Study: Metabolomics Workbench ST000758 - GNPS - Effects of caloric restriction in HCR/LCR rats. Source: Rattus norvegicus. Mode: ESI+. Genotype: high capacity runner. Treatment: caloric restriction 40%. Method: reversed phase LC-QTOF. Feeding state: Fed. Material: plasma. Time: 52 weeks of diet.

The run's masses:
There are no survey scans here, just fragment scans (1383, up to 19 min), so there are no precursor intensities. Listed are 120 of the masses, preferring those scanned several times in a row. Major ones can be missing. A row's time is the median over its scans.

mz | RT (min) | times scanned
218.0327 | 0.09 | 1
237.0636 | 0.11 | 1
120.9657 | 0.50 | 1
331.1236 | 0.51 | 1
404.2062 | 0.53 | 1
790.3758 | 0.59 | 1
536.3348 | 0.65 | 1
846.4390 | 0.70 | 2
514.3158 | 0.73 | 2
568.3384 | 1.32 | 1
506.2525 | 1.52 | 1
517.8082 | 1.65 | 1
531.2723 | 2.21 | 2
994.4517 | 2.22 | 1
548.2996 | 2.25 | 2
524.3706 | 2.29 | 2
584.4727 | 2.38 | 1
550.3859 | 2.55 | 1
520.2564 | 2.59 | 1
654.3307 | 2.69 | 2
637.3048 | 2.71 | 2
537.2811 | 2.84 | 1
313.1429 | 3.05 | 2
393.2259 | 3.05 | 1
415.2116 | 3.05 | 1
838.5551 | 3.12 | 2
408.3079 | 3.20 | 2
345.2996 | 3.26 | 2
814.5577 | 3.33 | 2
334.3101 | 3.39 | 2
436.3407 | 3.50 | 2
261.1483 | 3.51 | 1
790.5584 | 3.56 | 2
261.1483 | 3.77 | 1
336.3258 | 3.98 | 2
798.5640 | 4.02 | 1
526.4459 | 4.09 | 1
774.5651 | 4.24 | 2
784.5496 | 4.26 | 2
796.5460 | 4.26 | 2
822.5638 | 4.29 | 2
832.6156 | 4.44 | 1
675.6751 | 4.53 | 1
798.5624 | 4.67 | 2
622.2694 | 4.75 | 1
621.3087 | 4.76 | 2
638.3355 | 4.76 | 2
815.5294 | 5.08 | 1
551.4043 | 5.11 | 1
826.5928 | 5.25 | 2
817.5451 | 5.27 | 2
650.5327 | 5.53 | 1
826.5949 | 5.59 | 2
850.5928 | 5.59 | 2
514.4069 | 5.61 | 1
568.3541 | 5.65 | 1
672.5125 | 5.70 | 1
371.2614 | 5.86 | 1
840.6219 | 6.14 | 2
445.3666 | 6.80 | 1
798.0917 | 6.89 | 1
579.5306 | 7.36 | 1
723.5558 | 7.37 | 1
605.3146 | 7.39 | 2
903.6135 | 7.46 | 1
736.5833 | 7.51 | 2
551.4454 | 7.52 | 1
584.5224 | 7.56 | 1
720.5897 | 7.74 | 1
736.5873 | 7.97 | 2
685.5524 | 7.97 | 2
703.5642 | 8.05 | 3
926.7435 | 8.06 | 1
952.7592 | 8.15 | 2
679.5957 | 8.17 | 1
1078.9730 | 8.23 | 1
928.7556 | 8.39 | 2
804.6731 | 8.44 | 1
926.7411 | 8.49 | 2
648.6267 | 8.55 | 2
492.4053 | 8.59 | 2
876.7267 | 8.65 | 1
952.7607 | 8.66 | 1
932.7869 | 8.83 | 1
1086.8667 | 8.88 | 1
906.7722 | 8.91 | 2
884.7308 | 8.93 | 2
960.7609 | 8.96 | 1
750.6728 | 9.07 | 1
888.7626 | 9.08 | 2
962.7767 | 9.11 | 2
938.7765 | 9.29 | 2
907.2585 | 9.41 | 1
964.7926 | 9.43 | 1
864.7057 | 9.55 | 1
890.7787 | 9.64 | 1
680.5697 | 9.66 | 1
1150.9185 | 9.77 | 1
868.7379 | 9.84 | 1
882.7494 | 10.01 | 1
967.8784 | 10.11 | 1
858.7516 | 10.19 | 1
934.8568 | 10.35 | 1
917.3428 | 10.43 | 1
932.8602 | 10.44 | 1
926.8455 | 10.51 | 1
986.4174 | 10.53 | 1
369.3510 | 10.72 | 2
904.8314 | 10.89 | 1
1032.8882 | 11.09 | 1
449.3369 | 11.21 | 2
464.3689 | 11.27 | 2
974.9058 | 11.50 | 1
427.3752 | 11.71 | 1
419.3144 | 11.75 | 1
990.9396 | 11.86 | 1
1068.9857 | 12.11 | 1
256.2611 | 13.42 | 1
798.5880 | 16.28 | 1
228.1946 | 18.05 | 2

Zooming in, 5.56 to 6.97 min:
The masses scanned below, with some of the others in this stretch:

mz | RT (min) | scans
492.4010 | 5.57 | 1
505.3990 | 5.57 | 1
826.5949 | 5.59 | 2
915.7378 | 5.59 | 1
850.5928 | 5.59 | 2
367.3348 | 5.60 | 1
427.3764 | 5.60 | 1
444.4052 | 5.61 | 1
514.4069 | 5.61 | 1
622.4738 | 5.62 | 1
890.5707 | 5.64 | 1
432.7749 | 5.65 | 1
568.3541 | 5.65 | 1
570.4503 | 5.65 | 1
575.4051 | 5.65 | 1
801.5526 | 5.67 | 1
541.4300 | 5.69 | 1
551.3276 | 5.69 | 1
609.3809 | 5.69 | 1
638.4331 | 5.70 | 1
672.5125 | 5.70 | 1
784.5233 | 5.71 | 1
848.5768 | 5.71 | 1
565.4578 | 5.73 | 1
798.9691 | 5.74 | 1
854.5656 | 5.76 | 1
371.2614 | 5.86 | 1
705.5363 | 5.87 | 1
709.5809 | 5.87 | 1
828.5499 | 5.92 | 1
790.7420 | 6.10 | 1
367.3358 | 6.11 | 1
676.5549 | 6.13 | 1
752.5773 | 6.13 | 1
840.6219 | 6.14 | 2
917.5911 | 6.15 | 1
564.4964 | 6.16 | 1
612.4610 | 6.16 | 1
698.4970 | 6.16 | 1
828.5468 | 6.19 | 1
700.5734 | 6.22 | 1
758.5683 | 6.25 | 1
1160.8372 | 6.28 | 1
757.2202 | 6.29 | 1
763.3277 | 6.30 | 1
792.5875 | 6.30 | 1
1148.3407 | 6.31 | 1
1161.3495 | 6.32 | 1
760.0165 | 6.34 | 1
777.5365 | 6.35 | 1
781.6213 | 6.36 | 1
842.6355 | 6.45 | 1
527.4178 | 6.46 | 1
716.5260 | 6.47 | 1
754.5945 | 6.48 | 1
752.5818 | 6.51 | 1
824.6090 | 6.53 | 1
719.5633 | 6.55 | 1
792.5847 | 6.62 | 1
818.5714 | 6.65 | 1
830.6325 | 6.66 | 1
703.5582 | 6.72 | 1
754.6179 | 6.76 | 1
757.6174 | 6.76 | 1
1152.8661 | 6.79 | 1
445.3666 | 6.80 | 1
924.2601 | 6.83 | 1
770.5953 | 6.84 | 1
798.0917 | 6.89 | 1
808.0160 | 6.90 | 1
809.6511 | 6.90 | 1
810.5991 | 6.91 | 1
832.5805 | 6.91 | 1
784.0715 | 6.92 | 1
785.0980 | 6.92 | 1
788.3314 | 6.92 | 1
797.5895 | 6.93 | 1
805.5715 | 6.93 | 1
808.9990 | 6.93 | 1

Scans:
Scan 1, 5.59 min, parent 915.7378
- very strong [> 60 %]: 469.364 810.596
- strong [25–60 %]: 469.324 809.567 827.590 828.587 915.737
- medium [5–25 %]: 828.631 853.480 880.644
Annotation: Best ion formula, uncertain: C58H100NaO6+. A better scan would help confirm this.

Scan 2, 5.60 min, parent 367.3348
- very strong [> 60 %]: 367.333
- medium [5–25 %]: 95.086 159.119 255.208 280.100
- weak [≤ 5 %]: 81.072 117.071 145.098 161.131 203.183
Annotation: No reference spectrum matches. No formula scored well. Fragments with one fitting formula: 117.071 C9H9+, 95.086 C7H11+.

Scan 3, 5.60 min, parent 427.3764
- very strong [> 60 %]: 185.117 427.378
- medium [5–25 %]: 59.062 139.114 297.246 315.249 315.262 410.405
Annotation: C26H51O4+; most likely C26H50O4 as [M+H]+. No structure assigned. A better scan would help confirm this.
Fragment ions:
  185.117 C10H17O3+
  427.378 C26H51O4+ (precursor)

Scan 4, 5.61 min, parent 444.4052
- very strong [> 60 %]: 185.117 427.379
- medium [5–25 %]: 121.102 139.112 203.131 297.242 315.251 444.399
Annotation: Elutes with scan 3, and the two masses fit one molecule, C26H50O4, as [M+H]+ there and [M+NH4]+ here. So this ion is probably C26H54NO4+.
Fragment ions:
  121.102 C9H13+
  139.112 C9H15O+
  185.117 C10H17O3+
  427.379 C26H51O4+ (loss of NH3)

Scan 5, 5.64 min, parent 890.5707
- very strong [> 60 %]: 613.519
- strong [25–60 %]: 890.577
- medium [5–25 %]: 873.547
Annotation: phosphatidylinositol; PI 37:4; C46H81O13P; [M+NH4]+.
Fragment ions:
  613.519 C40H69O4+
  873.547 C46H82O13P+ (loss of NH3)
  890.577 C46H85NO13P+ (precursor)

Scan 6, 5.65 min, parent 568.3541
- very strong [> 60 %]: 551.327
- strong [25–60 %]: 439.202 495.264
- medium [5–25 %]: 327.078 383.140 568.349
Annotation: C34H51NO4P+; most likely C34H47O4P as [M+NH4]+. No structure assigned.
Fragment ions:
  327.078 C18H16O4P+
  383.140 C22H24O4P+ (loss of C12H27N)
  439.202 C26H32O4P+ (loss of C8H19N)
  495.264 C30H40O4P+ (loss of C4H11N)
  551.327 C34H48O4P+ (loss of NH3)
Possible structures for C34H47O4P [M+NH4]+ (probability):
  bis(2,4-ditert-butylphenyl) phenyl phosphate, CC(C)(C)c1ccc(OP(=O)(Oc2ccccc2)Oc2ccc(C(C)(C)C)cc2C(C)(C)C)c(C(C)(C)C)c1 22%
  CC(C)(C)c1ccc(OP(=O)(Oc2ccc(C(C)(C)C)cc2)Oc2ccc(C(C)(C)C)cc2C(C)(C)C)cc1 (in silico) 12%
  something else 66%

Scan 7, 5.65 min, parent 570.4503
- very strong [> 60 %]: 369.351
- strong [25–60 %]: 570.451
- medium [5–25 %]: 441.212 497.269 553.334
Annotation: Best ion formula, uncertain: C36H60NO4+. Class: Steroids and steroid derivatives.
Fragment ions:
  369.351 C27H45+
  570.451 C36H60NO4+ (precursor)

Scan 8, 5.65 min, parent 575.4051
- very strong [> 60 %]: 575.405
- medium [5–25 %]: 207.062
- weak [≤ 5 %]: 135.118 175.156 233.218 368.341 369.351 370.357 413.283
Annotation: Best ion formula, uncertain: C36H56NaO4+. This ion alone may not settle the call.

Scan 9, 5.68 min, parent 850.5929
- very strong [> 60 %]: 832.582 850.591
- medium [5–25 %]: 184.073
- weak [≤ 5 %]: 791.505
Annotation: Tentatively the lipid PC 40:6;O (C48H84NO9P, [M+H]+).
Fragment ions:
  184.073 C5H15NO4P+
  832.582 C48H83NO8P+ (loss of H2O)
  850.591 C48H85NO9P+ (precursor)

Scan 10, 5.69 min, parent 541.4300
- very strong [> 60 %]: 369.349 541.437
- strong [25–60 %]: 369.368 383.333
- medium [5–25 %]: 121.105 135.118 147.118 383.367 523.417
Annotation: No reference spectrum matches. No formula scored well. Fragments with one fitting formula: 147.118 C11H15+, 135.118 C10H15+.

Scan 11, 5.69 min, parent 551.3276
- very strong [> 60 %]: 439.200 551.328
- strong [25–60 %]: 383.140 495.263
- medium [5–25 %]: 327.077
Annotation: Appears at about the same time as scan 6, and together they fit one molecule, C34H47O4P, as [M+NH4]+ there and [M+H]+ here. So this ion is probably C34H48O4P+.

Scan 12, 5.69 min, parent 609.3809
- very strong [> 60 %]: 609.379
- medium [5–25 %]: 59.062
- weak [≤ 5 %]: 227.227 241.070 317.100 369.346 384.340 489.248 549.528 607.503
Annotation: Best ion formula, uncertain: C36H54N2O4P+. This ion alone may not settle the call.

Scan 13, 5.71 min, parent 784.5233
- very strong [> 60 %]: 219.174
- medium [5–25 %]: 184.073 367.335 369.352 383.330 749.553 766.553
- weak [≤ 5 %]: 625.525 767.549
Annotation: [M+H]+ of C48H69N3O6; best candidate, uncertain: Irganox 3114, CC(C)(C)c1cc(Cn2c(=O)n(Cc3cc(C(C)(C)C)c(O)c(C(C)(C)C)c3)c(=O)n(Cc3cc(C(C)(C)C)c(O)c(C(C)(C)C)c3)c2=O)cc(C(C)(C)C)c1O. A better scan would help confirm this.
Fragment ions:
  219.174 C15H23O+
  369.352 C27H45+
Possible structures for C48H69N3O6 [M+H]+ (probability):
  Irganox 3114, CC(C)(C)c1cc(Cn2c(=O)n(Cc3cc(C(C)(C)C)c(O)c(C(C)(C)C)c3)c(=O)n(Cc3cc(C(C)(C)C)c(O)c(C(C)(C)C)c3)c2=O)cc(C(C)(C)C)c1O 56%
  something else 44%

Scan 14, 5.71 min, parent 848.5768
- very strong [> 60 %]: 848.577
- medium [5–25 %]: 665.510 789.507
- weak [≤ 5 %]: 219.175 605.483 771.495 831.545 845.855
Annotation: Probably PC 38:4;O, C46H84NO9P, as [M+Na]+.
Fragment ions:
  219.175 C15H23O+
  789.507 C43H75NaO9P+ (loss of C3H9N)
  848.577 C46H84NNaO9P+ (precursor)

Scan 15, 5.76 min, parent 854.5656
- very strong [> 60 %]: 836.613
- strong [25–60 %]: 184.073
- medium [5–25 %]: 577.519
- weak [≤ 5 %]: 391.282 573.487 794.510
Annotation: Best ion formula, uncertain: C50H81NO8P+.

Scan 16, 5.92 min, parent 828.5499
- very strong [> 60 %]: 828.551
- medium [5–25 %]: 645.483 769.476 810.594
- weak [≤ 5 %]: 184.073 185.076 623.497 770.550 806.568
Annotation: Best ion formula, uncertain: C46H80NNaO8P+.
Fragment ions:
  769.476 C43H71NaO8P+ (loss of C3H9N)
  828.551 C46H80NNaO8P+ (precursor)

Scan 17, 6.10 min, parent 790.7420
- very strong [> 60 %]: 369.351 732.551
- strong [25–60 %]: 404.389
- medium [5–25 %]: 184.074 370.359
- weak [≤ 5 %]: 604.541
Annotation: Best ion formula, uncertain: C54H96NO2+.
Fragment ions:
  369.351 C27H45+
  404.389 C27H50NO+

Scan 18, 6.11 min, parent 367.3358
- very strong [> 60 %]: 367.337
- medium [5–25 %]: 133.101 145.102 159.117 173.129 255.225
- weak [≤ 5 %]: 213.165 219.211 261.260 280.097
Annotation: Ion formula C27H43+; adduct and structure open.

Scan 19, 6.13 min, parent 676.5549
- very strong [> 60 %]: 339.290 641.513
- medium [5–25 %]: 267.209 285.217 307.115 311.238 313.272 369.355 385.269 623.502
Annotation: C41H74NO6+; most likely C41H70O6 as [M+NH4]+. No structure assigned. Class: Glycerolipids.
Fragment ions:
  311.238 C22H31O+
  313.272 C19H37O3+
  339.290 C21H39O3+
  369.355 C27H45+
  623.502 C41H67O4+ (loss of 2 H2O + NH3)
  641.513 C41H69O5+ (loss of H2O + NH3)

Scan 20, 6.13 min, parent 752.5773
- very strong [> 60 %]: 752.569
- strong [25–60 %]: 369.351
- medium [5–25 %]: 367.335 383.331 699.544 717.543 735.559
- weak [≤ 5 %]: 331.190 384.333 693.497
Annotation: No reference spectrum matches. Tentative formulas, best first: C47H78NO6+ 0.19. Neutral losses: NH3 to 735.559, H2O + NH3 to 717.543.

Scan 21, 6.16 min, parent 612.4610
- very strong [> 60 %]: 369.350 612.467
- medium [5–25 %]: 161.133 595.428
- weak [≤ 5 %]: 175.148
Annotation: C38H62NO5+; most likely C38H58O5 as [M+NH4]+. No structure assigned. Class: Steroids and steroid derivatives.
Fragment ions:
  161.133 C12H17+
  175.148 C13H19+
  369.350 C27H45+
  612.467 C38H62NO5+ (precursor)
Possible structures for C38H58O5 [M+NH4]+ (probability):
  COc1cc(CC(=O)OC2CCC3(C)C(=CCC4C3CCC3(C)C(C(C)CCCC(C)C)CCC43)C2)cc(OC)c1OC 44%
  CCCCCCCCC1CCC2C3CC=C4CC(OC(=O)Cc5cc(OC)c(OC)c(OC)c5)CCC4(C)C3CCC12C 14%
  COc1cc(CCC(=O)OC2CCC3(C)C(=CCC4C3CCC3(C)C(C(C)CCCC(C)C)CCC43)C2)cc(OC)c1O (in silico) 3%
  something else 39%

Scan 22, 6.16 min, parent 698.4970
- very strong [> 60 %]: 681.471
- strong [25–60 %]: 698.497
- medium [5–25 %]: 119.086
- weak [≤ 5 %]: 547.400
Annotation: Best ion formula, uncertain: C42H68NO7+.
Fragment ions:
  119.086 C9H11+
  547.400 C33H55O6+ (loss of C9H13NO)
  681.471 C42H65O7+ (loss of NH3)
  698.497 C42H68NO7+ (precursor)
Possible structures for C42H64O7 [M+NH4]+ (probability):
  CCCCCCCCCCCCCCCCCC(=O)OCC(O)C1OC(c2ccc(C)c(C)c2)OC2COC(c3ccc(C)c(C)c3)OC21 14%
  something else 86%

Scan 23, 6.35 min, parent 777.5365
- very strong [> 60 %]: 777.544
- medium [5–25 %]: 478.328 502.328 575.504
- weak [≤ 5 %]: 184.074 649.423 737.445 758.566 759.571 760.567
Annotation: Best ion formula, uncertain: C43H79NaO8P+. This ion alone may not settle the call.

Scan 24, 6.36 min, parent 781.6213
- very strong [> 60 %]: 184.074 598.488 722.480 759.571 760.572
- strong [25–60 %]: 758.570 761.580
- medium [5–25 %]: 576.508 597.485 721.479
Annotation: Best ion formula, uncertain: C45H86N2O6P+.

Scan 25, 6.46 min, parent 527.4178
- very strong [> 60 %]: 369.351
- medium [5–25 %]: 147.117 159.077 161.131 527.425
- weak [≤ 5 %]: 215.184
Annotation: Best ion formula, uncertain: C33H55N2O3+.
Fragment ions:
  147.117 C11H15+
  159.077 C6H11N2O3+
  527.425 C33H55N2O3+ (precursor)

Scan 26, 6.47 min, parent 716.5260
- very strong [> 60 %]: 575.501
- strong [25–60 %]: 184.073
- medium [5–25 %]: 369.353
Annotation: Best ion formula, uncertain: C39H75NO8P+. Class: Glycerophospholipids.
Fragment ions:
  184.073 C5H15NO4P+
  369.353 C27H45+
  575.501 C37H67O4+ (loss of C2H8NO4P)

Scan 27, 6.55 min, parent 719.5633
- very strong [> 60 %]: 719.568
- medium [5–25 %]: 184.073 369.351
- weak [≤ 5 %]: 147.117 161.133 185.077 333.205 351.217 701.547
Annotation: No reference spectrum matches. Tentative formulas, best first: C39H80N2O7P+ 0.12. Fragments with one fitting formula: 161.133 C12H17+.

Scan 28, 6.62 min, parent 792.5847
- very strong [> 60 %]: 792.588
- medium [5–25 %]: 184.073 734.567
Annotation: C46H83NO7P+; most likely C46H82NO7P as [M+H]+. No structure assigned. Class: Glycerophospholipids.
Fragment ions:
  184.073 C5H15NO4P+
  734.567 C44H79O6P+•
  792.588 C46H83NO7P+ (precursor)

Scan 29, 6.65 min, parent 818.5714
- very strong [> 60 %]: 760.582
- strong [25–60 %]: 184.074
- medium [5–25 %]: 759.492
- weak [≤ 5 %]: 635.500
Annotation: Best ion formula, uncertain: C47H81NO8P+.
Fragment ions:
  184.074 C5H15NO4P+

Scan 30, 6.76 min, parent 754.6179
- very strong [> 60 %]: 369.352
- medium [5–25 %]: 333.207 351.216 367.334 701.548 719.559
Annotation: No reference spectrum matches. Tentative formulas, best first: C44H84NO8+ 0.55. The first would be C44H83NO8 as [M+H]+. If C44H84NO8+: peaks explained: 369.352 C27H45+, 367.334 C27H43+, 351.216 C20H31O5+, 333.207 C20H29O4+.

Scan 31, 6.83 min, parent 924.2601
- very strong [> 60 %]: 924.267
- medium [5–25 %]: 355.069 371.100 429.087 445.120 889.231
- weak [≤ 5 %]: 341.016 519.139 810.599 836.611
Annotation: Reads as siloxane background ion. A better scan would help confirm this.

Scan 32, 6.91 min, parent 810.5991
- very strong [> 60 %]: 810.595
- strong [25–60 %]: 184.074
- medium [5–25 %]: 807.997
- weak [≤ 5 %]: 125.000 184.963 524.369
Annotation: PC 38:4, C46H84NO8P, [M+H]+; phosphatidylcholine by its class-specific fragments. Only the total of carbons and double bonds is known.
Fragment ions:
  125.000 C2H6O4P+
  184.074 C5H15NO4P+
  524.369 C26H55NO7P+
  810.595 C46H85NO8P+ (precursor)

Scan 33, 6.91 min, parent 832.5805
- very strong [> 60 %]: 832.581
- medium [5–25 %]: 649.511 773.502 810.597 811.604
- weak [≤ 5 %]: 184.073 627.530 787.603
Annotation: Elutes with scan 32, and together they fit one molecule, C46H84NO8P, as [M+H]+ there and [M+Na]+ here. That would make the ion C46H84NNaO8P+.

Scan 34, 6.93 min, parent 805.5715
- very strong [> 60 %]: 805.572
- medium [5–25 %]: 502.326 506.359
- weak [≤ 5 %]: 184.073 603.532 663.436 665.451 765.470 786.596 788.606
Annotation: Best ion formula, uncertain: C42H82N2O10P+. This ion alone may not settle the call.

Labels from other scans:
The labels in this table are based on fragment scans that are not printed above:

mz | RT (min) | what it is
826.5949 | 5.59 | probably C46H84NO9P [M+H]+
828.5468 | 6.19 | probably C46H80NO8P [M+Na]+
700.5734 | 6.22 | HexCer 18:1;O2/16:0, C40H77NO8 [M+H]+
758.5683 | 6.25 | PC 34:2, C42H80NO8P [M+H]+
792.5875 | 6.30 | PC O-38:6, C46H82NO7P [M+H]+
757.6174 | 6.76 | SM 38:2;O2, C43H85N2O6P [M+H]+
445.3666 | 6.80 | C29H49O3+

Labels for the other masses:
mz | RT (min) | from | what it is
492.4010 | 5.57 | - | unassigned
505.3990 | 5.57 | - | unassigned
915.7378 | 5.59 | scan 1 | tentatively C58H100NaO6+
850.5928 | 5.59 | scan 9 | tentatively PC 40:6;O, C48H84NO9P [M+H]+
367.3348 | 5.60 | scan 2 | unassigned
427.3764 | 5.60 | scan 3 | probably C26H50O4 [M+H]+
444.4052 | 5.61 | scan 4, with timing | probably [M+NH4]+ of the molecule that gives 427.3764 (C26H50O4)
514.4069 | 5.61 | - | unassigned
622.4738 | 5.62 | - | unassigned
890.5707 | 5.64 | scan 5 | PI 37:4, C46H81O13P [M+NH4]+
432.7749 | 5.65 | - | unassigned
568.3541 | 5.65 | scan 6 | probably C34H47O4P [M+NH4]+
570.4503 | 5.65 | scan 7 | tentatively C36H60NO4+
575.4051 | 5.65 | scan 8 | tentatively C36H56NaO4+
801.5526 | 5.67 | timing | probably [M+NH4]+ of the molecule that gives 784.5233 (tentatively Irganox 3114), usually a lab contaminant
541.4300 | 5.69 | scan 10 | unassigned
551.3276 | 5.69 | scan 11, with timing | probably [M+H]+ of the molecule that gives 568.3541 (C34H47O4P)
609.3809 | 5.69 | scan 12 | tentatively C36H54N2O4P+
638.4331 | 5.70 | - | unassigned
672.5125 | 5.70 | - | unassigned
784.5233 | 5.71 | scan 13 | tentatively Irganox 3114, C48H69N3O6 [M+H]+, usually a lab contaminant
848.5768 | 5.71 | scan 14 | likely PC 38:4;O, C46H84NO9P [M+Na]+
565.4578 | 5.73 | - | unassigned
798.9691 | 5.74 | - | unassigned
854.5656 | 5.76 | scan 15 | tentatively C50H81NO8P+
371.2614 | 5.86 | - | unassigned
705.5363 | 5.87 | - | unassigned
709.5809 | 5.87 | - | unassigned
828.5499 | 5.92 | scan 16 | tentatively C46H80NNaO8P+
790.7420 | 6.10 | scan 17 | tentatively C54H96NO2+
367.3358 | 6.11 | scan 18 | probably C27H43+
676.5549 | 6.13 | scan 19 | probably C41H70O6 [M+NH4]+
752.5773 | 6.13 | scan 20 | unassigned
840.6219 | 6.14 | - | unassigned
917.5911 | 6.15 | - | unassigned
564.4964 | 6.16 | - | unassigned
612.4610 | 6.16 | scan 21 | probably C38H58O5 [M+NH4]+
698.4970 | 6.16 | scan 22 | tentatively C42H68NO7+
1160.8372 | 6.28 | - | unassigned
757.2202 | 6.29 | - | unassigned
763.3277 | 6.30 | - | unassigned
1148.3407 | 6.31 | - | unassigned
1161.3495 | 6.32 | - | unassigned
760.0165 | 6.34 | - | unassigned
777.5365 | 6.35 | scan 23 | tentatively C43H79NaO8P+
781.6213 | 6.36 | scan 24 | tentatively C45H86N2O6P+
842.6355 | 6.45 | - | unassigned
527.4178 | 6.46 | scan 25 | tentatively C33H55N2O3+
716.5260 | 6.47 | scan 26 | tentatively C39H75NO8P+
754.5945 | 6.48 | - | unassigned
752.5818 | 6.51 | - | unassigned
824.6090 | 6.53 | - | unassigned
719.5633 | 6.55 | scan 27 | unassigned
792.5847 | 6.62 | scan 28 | probably C46H82NO7P [M+H]+
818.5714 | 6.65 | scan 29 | tentatively C47H81NO8P+
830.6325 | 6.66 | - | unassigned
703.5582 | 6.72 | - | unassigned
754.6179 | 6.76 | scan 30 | unassigned
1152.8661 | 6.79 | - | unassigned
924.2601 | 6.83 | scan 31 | probably a siloxane background ion
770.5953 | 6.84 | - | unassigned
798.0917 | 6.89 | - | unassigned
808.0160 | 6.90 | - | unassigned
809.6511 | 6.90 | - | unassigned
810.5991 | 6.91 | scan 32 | PC 38:4, C46H84NO8P [M+H]+
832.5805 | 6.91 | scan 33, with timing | probably [M+Na]+ of the molecule that gives 810.5991 (PC 38:4)
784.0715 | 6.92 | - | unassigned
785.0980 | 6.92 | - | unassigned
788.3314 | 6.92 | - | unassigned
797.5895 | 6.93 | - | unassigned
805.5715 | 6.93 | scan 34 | tentatively C42H82N2O10P+
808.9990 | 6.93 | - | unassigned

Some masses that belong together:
- At 5.60 min, 2 masses probably come from one molecule, C26H50O4: 427.3764 [M+H]+ and 444.4052 [M+NH4]+.
- At 5.65 min, 2 masses probably come from one molecule, C34H47O4P: 568.3541 [M+NH4]+ and 551.3276 [M+H]+.
- At 5.71 min, 2 masses probably come from one molecule, tentatively Irganox 3114 (C48H69N3O6), usually a lab contaminant: 784.5233 [M+H]+ and 801.5526 [M+NH4]+.
- At 6.91 min, 2 masses probably come from one molecule, PC 38:4 (C46H84NO8P): 810.5991 [M+H]+ and 832.5805 [M+Na]+.